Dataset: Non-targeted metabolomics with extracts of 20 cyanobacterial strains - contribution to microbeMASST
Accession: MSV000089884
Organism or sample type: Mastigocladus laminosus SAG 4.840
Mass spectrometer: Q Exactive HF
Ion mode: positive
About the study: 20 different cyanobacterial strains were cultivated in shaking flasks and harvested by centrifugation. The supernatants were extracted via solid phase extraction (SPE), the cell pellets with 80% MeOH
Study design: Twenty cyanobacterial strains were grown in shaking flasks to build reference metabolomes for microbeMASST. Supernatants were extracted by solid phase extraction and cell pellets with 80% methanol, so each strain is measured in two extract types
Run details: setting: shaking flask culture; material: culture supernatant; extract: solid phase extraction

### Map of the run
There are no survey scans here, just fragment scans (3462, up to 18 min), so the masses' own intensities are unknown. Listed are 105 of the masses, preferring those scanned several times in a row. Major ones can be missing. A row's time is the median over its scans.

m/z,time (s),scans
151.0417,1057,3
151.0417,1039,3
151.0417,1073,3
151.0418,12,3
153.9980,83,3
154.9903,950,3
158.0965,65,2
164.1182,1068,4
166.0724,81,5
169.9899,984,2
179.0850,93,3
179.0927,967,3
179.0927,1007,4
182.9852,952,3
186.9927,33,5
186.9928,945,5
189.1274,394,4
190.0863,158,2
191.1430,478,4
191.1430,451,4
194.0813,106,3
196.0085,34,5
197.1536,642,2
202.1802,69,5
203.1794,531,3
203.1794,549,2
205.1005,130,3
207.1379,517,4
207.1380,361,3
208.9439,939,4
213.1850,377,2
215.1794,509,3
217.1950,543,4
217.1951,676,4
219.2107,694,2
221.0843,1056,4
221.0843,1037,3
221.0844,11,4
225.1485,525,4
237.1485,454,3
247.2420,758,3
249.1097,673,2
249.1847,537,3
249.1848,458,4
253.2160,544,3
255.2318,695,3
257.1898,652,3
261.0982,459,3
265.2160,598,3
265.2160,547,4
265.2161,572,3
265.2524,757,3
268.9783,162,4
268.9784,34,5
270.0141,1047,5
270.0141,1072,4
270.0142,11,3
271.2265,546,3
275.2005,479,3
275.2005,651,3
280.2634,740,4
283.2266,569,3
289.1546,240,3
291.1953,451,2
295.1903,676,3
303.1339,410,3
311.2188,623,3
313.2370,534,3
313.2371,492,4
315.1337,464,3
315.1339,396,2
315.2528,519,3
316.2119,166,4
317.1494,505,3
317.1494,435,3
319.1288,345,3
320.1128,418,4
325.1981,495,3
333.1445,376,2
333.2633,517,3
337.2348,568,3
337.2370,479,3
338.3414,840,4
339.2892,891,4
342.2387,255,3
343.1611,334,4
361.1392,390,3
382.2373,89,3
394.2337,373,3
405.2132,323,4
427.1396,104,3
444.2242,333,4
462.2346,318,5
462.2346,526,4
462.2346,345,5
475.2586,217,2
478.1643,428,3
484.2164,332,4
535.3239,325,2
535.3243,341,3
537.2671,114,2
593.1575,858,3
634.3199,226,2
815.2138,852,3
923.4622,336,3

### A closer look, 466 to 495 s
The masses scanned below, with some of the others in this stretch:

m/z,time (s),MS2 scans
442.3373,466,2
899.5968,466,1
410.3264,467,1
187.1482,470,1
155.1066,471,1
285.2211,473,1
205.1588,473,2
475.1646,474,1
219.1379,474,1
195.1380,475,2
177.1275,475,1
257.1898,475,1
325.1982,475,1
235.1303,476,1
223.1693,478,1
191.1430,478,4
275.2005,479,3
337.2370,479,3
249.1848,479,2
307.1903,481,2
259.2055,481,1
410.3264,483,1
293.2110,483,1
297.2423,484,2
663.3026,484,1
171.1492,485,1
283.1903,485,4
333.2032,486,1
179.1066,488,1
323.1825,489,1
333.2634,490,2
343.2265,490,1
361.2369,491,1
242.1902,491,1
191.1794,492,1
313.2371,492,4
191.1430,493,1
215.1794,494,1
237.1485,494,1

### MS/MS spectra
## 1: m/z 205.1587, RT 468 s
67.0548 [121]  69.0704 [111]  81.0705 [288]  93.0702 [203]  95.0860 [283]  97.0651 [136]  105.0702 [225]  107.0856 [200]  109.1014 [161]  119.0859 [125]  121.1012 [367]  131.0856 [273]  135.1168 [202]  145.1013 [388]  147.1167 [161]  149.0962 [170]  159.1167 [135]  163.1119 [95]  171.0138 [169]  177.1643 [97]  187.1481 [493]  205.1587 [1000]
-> Composition C14H21O+; not identified further. (p = 1.00)

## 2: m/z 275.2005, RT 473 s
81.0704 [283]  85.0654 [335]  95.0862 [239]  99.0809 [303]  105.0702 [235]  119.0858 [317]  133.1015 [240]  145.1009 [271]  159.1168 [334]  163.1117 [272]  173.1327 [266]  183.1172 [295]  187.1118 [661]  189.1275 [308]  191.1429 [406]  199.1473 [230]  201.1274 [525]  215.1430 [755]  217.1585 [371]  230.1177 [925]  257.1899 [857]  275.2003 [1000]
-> Precursor loses H2O to 257.1899. Composition C18H27O2+; not identified further. (p = 1.00).
Chance of each structure for C18H26O2 [M+H]+:
  CC(=O)CCC=C(C)C=CC1=C(C)C(=O)CCC1(C)C: 0.18
  CC(=O)C=CC=C(C)C=CC12OC1(C)CCCC2(C)C: 0.07
  other: 0.75

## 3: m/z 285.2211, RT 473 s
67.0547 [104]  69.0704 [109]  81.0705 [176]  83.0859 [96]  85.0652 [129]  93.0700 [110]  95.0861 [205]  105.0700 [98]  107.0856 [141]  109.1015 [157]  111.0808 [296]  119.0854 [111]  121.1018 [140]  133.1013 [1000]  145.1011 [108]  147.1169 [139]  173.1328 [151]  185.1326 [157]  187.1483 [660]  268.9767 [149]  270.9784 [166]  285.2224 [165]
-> Composition C20H29O+; not identified further. (p = 1.00)

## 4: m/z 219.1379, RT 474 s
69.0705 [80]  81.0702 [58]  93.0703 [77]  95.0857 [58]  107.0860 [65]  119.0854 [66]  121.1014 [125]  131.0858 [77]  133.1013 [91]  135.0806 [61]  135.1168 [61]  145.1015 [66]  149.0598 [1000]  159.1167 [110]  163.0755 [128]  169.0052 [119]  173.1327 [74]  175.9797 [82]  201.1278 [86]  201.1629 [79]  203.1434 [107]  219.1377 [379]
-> Composition C14H19O2+; not identified further. (p = 1.00)

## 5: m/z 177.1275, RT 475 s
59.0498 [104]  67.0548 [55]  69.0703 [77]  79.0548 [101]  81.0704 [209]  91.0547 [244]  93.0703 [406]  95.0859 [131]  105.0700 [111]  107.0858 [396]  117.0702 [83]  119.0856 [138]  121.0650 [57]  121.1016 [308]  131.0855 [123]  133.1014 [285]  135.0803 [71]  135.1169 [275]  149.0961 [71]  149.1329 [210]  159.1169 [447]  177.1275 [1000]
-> Composition C12H17O+; not identified further. (p = 1.00)

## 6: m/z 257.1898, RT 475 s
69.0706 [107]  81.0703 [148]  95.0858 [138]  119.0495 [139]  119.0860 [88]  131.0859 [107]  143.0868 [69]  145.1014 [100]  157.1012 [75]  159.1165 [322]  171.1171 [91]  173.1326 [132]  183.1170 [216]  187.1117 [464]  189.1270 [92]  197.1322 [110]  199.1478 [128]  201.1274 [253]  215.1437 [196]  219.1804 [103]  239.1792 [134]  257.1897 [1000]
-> Composition C18H25O+; not identified further. (p = 1.00)

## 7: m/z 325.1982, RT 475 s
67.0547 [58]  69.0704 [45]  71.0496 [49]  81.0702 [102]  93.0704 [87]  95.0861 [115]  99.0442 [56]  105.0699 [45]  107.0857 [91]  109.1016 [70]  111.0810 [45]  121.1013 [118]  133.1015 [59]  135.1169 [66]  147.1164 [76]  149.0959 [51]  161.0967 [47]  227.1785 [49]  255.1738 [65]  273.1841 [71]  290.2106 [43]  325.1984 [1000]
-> Ion formula probably C16H30NaO5+. The call may need more than this one scan. (p = 0.62)

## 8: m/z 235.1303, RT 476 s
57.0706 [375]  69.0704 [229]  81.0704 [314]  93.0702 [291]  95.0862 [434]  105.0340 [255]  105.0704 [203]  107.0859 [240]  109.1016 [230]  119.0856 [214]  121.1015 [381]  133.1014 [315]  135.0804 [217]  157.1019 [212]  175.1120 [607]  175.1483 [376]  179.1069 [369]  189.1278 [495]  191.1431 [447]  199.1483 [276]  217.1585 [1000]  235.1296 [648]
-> Composition C12H20NaO3+; not identified further. This ion alone may not settle the call. (p = 0.97)

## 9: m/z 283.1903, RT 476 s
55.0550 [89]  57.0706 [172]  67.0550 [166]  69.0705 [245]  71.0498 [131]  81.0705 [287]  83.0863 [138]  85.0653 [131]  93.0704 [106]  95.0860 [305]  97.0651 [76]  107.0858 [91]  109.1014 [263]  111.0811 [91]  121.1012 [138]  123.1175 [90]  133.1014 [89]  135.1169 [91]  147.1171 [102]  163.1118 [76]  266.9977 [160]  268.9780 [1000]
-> C16H27O4+; most likely C16H26O4 as [M+H]+. No structure assigned. (p = 0.82)

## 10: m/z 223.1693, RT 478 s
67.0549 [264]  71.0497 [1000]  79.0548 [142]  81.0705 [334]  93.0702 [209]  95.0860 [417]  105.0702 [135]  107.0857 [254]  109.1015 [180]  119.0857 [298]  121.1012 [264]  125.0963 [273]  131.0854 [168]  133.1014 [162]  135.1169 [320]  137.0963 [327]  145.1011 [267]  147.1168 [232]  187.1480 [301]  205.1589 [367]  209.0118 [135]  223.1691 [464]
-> Composition C14H23O2+; not identified further. This ion alone may not settle the call. (p = 0.98)

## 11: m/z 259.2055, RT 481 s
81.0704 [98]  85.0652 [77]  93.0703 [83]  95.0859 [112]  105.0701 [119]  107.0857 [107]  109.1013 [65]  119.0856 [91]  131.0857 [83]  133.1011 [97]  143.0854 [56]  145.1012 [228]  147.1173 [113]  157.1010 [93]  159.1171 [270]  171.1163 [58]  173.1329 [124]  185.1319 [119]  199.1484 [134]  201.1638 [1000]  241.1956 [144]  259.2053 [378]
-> Composition C18H27O+; not identified further. (p = 1.00)

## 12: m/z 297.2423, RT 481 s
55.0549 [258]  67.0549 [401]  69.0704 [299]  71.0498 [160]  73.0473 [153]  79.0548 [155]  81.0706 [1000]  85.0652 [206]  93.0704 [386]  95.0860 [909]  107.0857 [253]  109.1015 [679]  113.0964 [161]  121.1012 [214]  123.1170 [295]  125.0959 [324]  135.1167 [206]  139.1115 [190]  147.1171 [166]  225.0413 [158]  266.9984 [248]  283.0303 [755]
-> A weak lead: FA 18:1;O2, C18H34O4, [M+H-H2O]+. (p = 0.53)

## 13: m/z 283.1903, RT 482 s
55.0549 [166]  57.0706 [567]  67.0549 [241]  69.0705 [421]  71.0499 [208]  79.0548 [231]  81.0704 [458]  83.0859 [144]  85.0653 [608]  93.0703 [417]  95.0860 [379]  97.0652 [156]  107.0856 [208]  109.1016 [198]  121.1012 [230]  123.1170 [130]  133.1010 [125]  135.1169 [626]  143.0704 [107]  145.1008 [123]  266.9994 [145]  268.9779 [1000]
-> Composition C16H27O4+; not identified further. (p = 0.98)

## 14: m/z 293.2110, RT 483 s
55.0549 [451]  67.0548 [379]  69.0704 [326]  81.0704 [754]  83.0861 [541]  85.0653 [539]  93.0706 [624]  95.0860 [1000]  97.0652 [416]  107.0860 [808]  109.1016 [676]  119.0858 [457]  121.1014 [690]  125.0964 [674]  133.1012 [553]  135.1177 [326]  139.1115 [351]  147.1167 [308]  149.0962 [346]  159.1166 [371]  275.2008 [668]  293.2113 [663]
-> Composition C18H29O3+; not identified further. (p = 1.00) Likely class: Fatty Acyls.

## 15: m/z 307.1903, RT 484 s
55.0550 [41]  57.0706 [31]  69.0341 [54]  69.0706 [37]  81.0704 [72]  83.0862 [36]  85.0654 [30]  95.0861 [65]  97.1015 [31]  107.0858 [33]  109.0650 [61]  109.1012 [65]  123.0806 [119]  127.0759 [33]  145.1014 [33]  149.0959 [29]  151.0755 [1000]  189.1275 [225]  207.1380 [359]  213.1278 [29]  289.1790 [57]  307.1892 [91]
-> Composition C18H27O4+; not identified further. (p = 0.97)

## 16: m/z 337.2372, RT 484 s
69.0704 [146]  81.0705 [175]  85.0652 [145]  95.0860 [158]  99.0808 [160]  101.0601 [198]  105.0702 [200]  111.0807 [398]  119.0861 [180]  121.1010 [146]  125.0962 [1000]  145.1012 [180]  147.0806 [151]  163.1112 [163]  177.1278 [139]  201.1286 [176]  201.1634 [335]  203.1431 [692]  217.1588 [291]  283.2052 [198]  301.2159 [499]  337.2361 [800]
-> Precursor loses 2 H2O to 301.2159, 3 H2O to 283.2052. Low-mass fragments fit 145.1012 C11H13+, 125.0962 C8H13O+, 111.0807 C7H11O+, 105.0702 C8H9+, 101.0601 C5H9O2+.

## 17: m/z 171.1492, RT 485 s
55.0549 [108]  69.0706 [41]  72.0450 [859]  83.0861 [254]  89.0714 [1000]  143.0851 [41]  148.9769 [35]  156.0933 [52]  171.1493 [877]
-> C9H19N2O+; most likely C9H18N2O as [M+H]+. No structure assigned. (p = 0.90).
Chance of each structure for C9H18N2O [M+H]+:
  3-Cyclohexyl-1,1-dimethylurea, CN(C)C(=O)NC1CCCCC1: 0.28
  other: 0.72

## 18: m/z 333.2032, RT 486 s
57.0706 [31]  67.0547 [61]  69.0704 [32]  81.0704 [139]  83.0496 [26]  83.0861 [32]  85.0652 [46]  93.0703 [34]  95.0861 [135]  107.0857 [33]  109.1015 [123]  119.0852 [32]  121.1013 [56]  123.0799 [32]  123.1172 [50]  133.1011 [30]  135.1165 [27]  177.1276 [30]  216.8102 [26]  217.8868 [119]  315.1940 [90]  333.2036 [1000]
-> Precursor loses H2O to 315.1940. Ion formula probably C18H30NaO4+. This ion alone may not settle the call. (p = 0.82)

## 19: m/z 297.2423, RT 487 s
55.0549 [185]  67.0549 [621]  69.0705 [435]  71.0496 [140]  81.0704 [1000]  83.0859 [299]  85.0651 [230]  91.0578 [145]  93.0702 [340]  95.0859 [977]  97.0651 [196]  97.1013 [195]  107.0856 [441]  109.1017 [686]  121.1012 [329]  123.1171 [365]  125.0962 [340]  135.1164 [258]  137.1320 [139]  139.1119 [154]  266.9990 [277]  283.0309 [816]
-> A weak lead: FA 18:1;O2, C18H34O4, [M+H-H2O]+. (p = 0.53)

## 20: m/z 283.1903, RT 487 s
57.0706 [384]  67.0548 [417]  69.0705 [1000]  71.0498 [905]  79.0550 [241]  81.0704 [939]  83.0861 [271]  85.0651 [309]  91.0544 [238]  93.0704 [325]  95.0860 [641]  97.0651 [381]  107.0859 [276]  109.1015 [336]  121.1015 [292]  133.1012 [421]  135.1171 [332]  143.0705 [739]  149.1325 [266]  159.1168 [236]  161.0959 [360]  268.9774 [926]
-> Composition C16H27O4+; not identified further. (p = 0.98)

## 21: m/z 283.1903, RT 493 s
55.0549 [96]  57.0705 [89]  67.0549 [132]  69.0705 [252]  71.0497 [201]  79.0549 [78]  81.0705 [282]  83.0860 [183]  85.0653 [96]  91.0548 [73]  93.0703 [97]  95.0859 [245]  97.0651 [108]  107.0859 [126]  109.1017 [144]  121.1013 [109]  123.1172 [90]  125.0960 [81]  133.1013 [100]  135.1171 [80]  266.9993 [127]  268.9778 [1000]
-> Composition C16H27O4+; not identified further. (p = 0.98)

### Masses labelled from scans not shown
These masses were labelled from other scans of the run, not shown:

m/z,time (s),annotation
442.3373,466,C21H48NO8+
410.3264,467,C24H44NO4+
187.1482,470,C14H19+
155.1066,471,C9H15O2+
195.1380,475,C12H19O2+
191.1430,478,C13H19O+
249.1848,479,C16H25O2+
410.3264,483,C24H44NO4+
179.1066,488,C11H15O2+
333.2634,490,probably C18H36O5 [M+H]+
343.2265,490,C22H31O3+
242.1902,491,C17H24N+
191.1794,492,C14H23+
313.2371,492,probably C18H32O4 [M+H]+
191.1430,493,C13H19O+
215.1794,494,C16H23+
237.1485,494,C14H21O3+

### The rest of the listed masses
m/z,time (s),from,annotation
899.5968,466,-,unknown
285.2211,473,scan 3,C20H29O+
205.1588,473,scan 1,C14H21O+
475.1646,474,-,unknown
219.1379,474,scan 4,C14H19O2+
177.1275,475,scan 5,C12H17O+
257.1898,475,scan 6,C18H25O+
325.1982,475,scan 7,tentatively C16H30NaO5+
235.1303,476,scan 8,probably C12H20NaO3+
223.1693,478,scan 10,probably C14H23O2+
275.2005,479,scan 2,C18H27O2+
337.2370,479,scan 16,unknown
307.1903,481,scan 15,C18H27O4+
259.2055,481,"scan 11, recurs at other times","C18H27O+ (perhaps background, or a peak's tail)"
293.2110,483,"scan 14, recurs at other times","C18H29O3+ (perhaps background, or a peak's tail)"
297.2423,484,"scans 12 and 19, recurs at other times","tentatively FA 18:1;O2, C18H34O4 [M+H-H2O]+ (perhaps background, or a peak's tail)"
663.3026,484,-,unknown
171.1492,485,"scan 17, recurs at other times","probably C9H18N2O [M+H]+ (perhaps background, or a peak's tail)"
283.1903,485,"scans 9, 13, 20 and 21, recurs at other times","probably C16H26O4 [M+H]+ (perhaps background, or a peak's tail)"
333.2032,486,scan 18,tentatively C18H30NaO4+
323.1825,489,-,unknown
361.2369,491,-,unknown